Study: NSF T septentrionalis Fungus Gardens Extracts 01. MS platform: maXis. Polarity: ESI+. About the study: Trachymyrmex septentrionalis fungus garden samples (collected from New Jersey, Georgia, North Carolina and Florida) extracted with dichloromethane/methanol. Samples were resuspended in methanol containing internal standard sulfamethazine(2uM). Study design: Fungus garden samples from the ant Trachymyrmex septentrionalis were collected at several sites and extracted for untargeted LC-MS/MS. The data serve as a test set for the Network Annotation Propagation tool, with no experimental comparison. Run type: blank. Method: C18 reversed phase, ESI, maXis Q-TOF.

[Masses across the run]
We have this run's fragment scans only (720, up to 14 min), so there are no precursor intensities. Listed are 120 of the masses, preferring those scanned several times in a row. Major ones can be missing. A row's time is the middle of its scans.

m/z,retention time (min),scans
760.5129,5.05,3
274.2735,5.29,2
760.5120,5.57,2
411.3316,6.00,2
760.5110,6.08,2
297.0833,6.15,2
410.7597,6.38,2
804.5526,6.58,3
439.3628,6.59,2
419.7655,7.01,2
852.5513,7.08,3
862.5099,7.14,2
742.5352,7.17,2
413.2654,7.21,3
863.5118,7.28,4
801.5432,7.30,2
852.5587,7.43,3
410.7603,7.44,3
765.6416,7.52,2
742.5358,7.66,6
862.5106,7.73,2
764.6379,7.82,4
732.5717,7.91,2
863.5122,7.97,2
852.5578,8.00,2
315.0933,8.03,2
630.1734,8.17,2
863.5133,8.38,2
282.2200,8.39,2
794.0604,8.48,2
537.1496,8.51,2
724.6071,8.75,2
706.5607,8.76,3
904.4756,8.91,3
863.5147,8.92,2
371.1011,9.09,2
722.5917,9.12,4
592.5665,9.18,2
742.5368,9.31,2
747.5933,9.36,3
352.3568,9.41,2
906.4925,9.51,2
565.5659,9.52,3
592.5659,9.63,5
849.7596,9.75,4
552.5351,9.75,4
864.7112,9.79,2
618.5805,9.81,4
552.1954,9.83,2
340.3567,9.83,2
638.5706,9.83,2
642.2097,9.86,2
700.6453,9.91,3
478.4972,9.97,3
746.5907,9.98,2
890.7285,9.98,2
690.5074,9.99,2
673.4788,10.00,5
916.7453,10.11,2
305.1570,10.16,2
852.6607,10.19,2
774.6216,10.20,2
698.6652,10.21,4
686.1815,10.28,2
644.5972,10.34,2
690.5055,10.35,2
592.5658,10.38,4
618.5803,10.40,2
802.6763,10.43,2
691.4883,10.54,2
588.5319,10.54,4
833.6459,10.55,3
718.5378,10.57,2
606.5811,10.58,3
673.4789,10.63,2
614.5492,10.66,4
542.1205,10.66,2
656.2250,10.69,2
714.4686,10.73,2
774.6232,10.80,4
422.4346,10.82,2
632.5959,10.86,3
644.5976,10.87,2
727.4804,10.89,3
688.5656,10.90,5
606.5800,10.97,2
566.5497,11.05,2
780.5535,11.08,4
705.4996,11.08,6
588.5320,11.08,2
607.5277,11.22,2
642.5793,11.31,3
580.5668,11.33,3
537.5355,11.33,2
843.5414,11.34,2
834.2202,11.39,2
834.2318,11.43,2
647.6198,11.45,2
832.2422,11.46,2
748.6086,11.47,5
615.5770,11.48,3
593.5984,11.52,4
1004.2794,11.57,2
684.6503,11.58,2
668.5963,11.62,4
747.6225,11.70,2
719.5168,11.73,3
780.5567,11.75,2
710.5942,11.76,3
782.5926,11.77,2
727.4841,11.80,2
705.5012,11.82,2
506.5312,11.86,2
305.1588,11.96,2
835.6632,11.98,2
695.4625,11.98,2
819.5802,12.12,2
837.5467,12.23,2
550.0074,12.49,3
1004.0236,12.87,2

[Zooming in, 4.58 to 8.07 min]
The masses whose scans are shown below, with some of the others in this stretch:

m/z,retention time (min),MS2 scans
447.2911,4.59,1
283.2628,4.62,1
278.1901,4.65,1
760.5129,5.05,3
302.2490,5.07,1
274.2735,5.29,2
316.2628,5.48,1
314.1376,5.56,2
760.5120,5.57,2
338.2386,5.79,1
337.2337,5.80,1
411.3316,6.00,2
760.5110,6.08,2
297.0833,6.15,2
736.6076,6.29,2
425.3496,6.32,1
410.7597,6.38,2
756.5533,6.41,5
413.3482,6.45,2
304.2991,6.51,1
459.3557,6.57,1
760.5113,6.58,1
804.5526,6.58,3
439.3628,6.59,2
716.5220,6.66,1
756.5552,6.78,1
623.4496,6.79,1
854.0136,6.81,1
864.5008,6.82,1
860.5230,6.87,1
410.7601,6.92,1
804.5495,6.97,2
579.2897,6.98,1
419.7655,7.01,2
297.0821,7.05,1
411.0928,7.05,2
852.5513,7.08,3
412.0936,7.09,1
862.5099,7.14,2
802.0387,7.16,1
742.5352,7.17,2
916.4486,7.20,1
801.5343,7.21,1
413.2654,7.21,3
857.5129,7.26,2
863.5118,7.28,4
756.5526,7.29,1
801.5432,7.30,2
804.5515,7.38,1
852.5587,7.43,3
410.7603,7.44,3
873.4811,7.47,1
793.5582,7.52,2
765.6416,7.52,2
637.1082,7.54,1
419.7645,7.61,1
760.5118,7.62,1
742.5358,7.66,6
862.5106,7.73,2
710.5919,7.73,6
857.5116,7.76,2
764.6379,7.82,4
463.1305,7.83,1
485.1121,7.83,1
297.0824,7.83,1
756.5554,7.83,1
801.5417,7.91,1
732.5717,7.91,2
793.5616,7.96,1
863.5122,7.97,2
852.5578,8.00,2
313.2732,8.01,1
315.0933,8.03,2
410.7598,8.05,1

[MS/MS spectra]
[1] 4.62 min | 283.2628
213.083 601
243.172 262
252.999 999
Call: Ion formula probably C18H35O2+. Much of the strong signal is not assigned to this ion.

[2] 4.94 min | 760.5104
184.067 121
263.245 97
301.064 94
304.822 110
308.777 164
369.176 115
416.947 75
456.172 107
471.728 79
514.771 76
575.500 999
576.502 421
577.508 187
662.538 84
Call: Lipid: PS 34:2 (C40H74NO10P, [M+H]+). Only the total of carbons and double bonds is known.
Fragment ions:
- m/z 662.538 C40H72NO6+ loss of H3PO4
- m/z 575.500 C37H67O4+

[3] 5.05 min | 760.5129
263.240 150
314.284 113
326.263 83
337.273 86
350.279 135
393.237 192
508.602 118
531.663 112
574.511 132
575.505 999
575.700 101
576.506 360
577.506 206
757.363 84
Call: Level 3: PS 34:2 | C40H74NO10P | [M+H]+. Sum composition; the individual chains are not resolved.
Fragment ions:
- m/z 575.505 C37H67O4+
- m/z 337.273 C21H37O3+
- m/z 314.284 C22H36N+

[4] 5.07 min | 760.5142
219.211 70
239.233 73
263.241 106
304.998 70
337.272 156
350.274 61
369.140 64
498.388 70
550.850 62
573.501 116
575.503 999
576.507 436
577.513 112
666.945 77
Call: Level 3: PS 34:2 | C40H74NO10P | [M+H]+.
Fragment ions:
- m/z 575.503 C37H67O4+
- m/z 573.501 C34H70O4P+
- m/z 337.272 C21H37O3+
- m/z 219.211 C16H27+

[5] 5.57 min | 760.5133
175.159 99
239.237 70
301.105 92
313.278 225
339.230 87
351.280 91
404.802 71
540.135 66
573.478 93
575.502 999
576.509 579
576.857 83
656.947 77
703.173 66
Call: [M+H]+ of PS 34:2, C40H74NO10P (rule-based lipid annotation).
Fragment ions:
- m/z 576.509 C33H71NO4P+
- m/z 575.502 C37H67O4+
- m/z 301.105 C10H22O8P+
- m/z 239.237 C16H31O+

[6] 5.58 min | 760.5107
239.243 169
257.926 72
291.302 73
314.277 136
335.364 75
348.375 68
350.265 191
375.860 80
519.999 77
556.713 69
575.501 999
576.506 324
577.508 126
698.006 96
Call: phosphatidylserine; PS 34:2; C40H74NO10P; [M+H]+. Only the total of carbons and double bonds is known.
Fragment ions:
- m/z 575.501 C37H67O4+

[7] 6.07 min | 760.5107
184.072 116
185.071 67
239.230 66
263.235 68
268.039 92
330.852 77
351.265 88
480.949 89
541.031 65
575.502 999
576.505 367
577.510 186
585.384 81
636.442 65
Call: [M+H]+ of PS 34:2, C40H74NO10P (rule-based lipid annotation).
Fragment ions:
- m/z 575.502 C37H67O4+
- m/z 351.265 C18H40O4P+

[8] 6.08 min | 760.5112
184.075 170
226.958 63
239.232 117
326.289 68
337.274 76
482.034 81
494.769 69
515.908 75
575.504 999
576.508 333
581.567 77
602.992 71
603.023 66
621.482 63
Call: Level 3: PS 34:2 | C40H74NO10P | [M+H]+.
Fragment ions:
- m/z 621.482 C34H70O7P+
- m/z 575.504 C37H67O4+
- m/z 337.274 C21H37O3+
- m/z 226.958 C4H4O9P+

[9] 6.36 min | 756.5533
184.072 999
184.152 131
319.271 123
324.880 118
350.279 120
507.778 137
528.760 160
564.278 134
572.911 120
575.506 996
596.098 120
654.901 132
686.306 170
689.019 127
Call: [M+H]+ of PC 34:3, C42H78NO8P (rule-based lipid annotation). Only the total of carbons and double bonds is known.
Fragment ions:
- m/z 184.072 C5H15NO4P+

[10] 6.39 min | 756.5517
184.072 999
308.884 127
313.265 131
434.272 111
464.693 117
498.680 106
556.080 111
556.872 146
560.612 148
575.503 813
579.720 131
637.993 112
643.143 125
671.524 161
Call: Ion formula probably C42H79NO8P+.

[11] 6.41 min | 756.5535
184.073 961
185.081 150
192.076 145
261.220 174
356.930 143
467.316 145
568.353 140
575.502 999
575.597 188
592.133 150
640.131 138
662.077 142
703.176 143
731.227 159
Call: Level 3: PC 34:3 | C42H78NO8P | [M+H]+. Sum composition; the individual chains are not resolved.
Fragment ions:
- m/z 575.502 C37H67O4+
- m/z 568.353 C31H53O7P+•
- m/z 467.316 C26H46NO4P+•
- m/z 185.081 C9H13O4+
- m/z 184.073 C5H15NO4P+

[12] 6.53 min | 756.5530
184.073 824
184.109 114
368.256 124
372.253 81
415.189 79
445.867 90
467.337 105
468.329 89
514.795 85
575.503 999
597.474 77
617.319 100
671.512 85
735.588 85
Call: Lipid: PC 34:3 (C42H78NO8P, [M+H]+).
Fragment ions:
- m/z 575.503 C37H67O4+
- m/z 372.253 C23H34NO3+
- m/z 368.256 C17H39NO5P+
- m/z 184.109 C6H19NO3P+
- m/z 184.073 C5H15NO4P+

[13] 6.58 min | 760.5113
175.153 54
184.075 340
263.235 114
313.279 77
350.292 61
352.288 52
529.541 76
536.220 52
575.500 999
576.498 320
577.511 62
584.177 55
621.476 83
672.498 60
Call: [M+H]+ of PS 34:2, C40H74NO10P (rule-based lipid annotation). Sum composition; the individual chains are not resolved.
Fragment ions:
- m/z 672.498 C37H71NO7P+ loss of C3H4O3
- m/z 576.498 C36H66NO4+

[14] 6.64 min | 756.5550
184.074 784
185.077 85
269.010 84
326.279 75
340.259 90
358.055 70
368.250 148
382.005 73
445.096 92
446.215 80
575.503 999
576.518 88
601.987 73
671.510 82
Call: Level 3: PC 34:3 | C42H78NO8P | [M+H]+. Only the total of carbons and double bonds is known.
Fragment ions:
- m/z 575.503 C37H67O4+
- m/z 340.259 C16H39NO4P+

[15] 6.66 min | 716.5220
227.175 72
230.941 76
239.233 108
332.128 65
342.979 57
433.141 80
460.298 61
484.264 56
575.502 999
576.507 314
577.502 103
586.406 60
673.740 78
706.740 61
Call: Fragments are those of a phosphatidylethanolamine. Mass fits PE 34:2, C39H74NO8P, as [M+H]+.
Fragment ions:
- m/z 575.502 C37H67O4+

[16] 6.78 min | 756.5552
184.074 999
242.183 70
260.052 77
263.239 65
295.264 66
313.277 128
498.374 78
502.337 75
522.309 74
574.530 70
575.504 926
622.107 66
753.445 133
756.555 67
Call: Level 3: PC 34:3 | C42H78NO8P | [M+H]+.
Fragment ions:
- m/z 756.555 C42H79NO8P+ (precursor)
- m/z 575.504 C37H67O4+
- m/z 574.530 C34H73NO3P+
- m/z 313.277 C22H35N+•
- m/z 295.264 C19H35O2+
- m/z 260.052 C6H15NO8P+

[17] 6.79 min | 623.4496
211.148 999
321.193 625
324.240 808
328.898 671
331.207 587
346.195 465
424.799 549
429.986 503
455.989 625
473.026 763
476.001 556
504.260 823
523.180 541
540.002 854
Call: Ion formula probably C32H59N6O6+. This scan alone may not settle the call.

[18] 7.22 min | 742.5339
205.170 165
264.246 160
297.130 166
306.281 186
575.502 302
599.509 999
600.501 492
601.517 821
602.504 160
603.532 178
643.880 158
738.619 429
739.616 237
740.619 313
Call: PE 36:3, C41H76NO8P, [M+H]+; phosphatidylethanolamine by its class-specific fragments.
Fragment ions:
- m/z 603.532 C39H71O4+
- m/z 601.517 C39H69O4+
- m/z 575.502 C37H67O4+

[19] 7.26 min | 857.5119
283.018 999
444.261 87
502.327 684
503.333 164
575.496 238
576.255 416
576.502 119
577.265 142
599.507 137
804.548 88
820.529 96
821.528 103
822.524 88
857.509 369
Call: A weak lead: PI 34:2, C43H79O13P, [M+Na]+. This scan alone may not settle the call.
Fragment ions:
- m/z 857.509 C43H79NaO13P+ (precursor)
- m/z 283.018 C6H13NaO9P+

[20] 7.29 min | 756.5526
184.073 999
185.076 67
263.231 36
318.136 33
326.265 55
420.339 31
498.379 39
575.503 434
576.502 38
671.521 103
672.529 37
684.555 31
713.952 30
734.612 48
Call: Level 3: PC 34:3 | C42H78NO8P | [M+H]+. Only the total of carbons and double bonds is known.
Fragment ions:
- m/z 575.503 C37H67O4+
- m/z 184.073 C5H15NO4P+

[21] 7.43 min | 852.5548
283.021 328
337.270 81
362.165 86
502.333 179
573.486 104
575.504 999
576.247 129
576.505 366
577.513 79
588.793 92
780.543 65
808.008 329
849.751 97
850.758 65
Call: Fragments are those of a phosphatidylinositol. Mass fits PI 34:2, C43H79O13P, as [M+NH4]+. Only the total of carbons and double bonds is known.
Fragment ions:
- m/z 575.504 C37H67O4+
- m/z 573.486 C37H65O4+
- m/z 283.021 C8H12O9P+

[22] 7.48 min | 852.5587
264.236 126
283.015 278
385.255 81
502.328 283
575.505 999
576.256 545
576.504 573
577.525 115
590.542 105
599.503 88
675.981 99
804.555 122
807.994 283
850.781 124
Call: Ion formula probably C43H83NO13P+.
Fragment ions:
- m/z 575.505 C37H67O4+
- m/z 502.328 C26H49NO6P+
- m/z 283.015 C15H8O4P+

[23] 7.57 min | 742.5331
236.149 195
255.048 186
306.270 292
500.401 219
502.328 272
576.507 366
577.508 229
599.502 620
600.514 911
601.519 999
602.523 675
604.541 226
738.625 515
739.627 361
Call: Composition C41H77NO8P+; not identified further. This scan alone may not settle the call.

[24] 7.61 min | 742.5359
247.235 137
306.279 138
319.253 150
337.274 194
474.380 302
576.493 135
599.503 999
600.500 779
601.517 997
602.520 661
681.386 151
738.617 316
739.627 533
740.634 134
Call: Level 3: PE 36:3 | C41H76NO8P | [M+H]+. Sum composition; the individual chains are not resolved.
Fragment ions:
- m/z 601.517 C39H69O4+
- m/z 600.500 C38H66NO4+
- m/z 599.503 C39H67O4+
- m/z 337.274 C21H37O3+
- m/z 306.279 C20H36NO+

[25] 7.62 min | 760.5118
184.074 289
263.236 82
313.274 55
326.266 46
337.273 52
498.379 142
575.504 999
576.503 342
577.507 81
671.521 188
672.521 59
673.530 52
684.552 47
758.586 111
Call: Level 3: PS 34:2 | C40H74NO10P | [M+H]+. Sum composition; the individual chains are not resolved.
Fragment ions:
- m/z 575.504 C37H67O4+
- m/z 498.379 C28H52NO6+
- m/z 337.273 C21H37O3+
- m/z 313.274 C19H37O3+
- m/z 263.236 C18H31O+

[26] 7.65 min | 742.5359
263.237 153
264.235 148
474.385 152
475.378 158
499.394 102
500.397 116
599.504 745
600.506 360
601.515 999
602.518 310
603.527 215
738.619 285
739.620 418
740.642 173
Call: Lipid: PE 36:3 (C41H76NO8P, [M+H]+). Sum composition; the individual chains are not resolved.
Fragment ions:
- m/z 599.504 C39H67O4+
- m/z 475.378 C30H51O4+
- m/z 263.237 C18H31O+

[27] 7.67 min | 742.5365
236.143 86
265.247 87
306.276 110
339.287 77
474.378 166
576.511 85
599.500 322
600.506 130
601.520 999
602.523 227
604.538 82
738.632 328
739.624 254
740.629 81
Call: PE 36:3, C41H76NO8P, [M+H]+; phosphatidylethanolamine by its class-specific fragments.
Fragment ions:
- m/z 601.520 C39H69O4+
- m/z 236.143 C17H18N+

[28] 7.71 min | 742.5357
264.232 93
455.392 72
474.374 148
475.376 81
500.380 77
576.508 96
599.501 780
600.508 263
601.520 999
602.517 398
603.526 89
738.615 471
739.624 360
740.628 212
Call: PE 36:3, C41H76NO8P, [M+H]+; phosphatidylethanolamine by its class-specific fragments. Sum composition; the individual chains are not resolved.
Fragment ions:
- m/z 601.520 C39H69O4+
- m/z 600.508 C39H68O4+•
- m/z 599.501 C39H67O4+
- m/z 475.376 C30H51O4+
- m/z 264.232 C17H30NO+

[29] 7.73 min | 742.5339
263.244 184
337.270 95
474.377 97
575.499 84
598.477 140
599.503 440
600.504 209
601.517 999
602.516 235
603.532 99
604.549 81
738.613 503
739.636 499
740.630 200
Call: [M+H]+ of PE 36:3, C41H76NO8P (rule-based lipid annotation).
Fragment ions:
- m/z 603.532 C39H71O4+
- m/z 602.516 C38H68NO4+
- m/z 601.517 C39H69O4+
- m/z 599.503 C39H67O4+
- m/z 598.477 C31H69NO7P+

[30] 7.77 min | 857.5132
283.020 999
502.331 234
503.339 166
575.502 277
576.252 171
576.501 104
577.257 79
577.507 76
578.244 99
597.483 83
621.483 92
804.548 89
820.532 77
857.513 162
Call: Ion C43H79NaO13P+, likely [M+Na]+ of C43H79O13P; structure open.

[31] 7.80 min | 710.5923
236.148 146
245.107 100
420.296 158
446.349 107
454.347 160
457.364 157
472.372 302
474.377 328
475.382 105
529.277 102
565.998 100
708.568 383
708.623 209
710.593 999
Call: Ion formula probably C42H80NO7+.

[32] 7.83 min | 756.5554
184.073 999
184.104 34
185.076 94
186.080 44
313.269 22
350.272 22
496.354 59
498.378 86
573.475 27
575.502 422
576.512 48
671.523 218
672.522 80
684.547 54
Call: PC 34:3, C42H78NO8P, [M+H]+; phosphatidylcholine by its class-specific fragments. Sum composition; the individual chains are not resolved.
Fragment ions:
- m/z 575.502 C37H67O4+
- m/z 496.354 C28H51NO4P+
- m/z 184.073 C5H15NO4P+

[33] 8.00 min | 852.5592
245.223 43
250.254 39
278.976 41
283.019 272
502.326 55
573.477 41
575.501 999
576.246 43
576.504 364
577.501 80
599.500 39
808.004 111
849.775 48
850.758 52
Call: Ion formula probably C43H83NO13P+.
Fragment ions:
- m/z 577.501 C33H69O7+
- m/z 575.501 C37H67O4+

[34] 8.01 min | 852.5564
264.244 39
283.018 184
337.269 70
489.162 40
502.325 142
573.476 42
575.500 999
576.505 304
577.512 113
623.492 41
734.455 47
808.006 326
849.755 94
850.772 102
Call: Level 3: PI 34:2 | C43H79O13P | [M+NH4]+.

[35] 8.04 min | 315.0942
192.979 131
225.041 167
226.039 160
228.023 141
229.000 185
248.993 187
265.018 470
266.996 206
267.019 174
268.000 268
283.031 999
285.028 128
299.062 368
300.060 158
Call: Reads as siloxane background ion.

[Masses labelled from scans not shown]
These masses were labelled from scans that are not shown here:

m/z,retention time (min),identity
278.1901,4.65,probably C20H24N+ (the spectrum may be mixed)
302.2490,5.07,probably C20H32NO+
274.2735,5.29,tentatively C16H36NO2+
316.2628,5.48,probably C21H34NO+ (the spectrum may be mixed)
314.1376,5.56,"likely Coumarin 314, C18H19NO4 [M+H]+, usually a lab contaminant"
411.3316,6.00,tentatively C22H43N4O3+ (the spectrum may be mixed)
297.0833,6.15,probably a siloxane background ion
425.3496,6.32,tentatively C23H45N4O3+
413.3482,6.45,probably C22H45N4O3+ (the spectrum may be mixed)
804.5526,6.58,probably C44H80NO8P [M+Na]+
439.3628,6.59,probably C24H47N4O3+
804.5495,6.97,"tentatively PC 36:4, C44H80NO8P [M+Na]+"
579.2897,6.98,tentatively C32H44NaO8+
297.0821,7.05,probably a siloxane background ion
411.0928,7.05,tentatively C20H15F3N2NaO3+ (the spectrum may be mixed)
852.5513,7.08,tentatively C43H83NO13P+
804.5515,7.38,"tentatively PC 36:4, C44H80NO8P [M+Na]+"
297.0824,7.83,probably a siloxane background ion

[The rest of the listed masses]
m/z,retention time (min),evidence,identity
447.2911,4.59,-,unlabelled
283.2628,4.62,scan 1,tentatively C18H35O2+ (the spectrum may be mixed)
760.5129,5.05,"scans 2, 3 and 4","PS 34:2, C40H74NO10P [M+H]+"
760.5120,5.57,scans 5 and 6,"PS 34:2, C40H74NO10P [M+H]+"
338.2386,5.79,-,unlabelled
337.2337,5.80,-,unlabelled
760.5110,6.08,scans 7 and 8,"PS 34:2, C40H74NO10P [M+H]+"
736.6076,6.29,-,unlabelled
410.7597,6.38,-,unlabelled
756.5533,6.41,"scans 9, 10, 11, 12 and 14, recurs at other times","PC 34:3, C42H78NO8P [M+H]+ (perhaps background, or a peak's tail)"
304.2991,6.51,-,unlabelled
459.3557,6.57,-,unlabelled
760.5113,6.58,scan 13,"PS 34:2, C40H74NO10P [M+H]+"
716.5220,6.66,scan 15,"PE 34:2, C39H74NO8P [M+H]+"
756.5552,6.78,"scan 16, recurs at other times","PC 34:3, C42H78NO8P [M+H]+ (perhaps background, or a peak's tail)"
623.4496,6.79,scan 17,tentatively C32H59N6O6+
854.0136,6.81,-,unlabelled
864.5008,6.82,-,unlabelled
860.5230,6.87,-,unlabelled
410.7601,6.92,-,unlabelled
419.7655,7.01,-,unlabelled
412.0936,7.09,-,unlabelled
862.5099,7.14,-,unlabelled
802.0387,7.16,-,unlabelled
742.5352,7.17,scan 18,"PE 36:3, C41H76NO8P [M+H]+"
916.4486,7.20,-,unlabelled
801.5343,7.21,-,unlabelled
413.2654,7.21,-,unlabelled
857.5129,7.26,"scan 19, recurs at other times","tentatively PI 34:2, C43H79O13P [M+Na]+ (perhaps background, or a peak's tail)"
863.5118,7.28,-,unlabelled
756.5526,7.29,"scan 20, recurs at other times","PC 34:3, C42H78NO8P [M+H]+ (perhaps background, or a peak's tail)"
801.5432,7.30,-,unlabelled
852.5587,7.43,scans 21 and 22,"PI 34:2, C43H79O13P [M+NH4]+"
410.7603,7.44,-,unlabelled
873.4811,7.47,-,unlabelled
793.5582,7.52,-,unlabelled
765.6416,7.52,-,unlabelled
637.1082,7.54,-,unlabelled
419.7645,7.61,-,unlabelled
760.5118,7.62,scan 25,"PS 34:2, C40H74NO10P [M+H]+"
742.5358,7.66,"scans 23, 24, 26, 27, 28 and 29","PE 36:3, C41H76NO8P [M+H]+"
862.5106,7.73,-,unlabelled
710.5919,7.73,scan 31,tentatively C42H80NO7+
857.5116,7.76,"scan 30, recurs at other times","probably C43H79O13P [M+Na]+ (perhaps background, or a peak's tail)"
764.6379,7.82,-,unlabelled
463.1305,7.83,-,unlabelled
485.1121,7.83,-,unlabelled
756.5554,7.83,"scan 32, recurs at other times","PC 34:3, C42H78NO8P [M+H]+ (perhaps background, or a peak's tail)"
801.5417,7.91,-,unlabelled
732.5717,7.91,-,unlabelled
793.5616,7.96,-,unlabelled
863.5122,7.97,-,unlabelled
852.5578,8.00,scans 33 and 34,"PI 34:2, C43H79O13P [M+NH4]+"
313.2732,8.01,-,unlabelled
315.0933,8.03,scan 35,probably a siloxane background ion
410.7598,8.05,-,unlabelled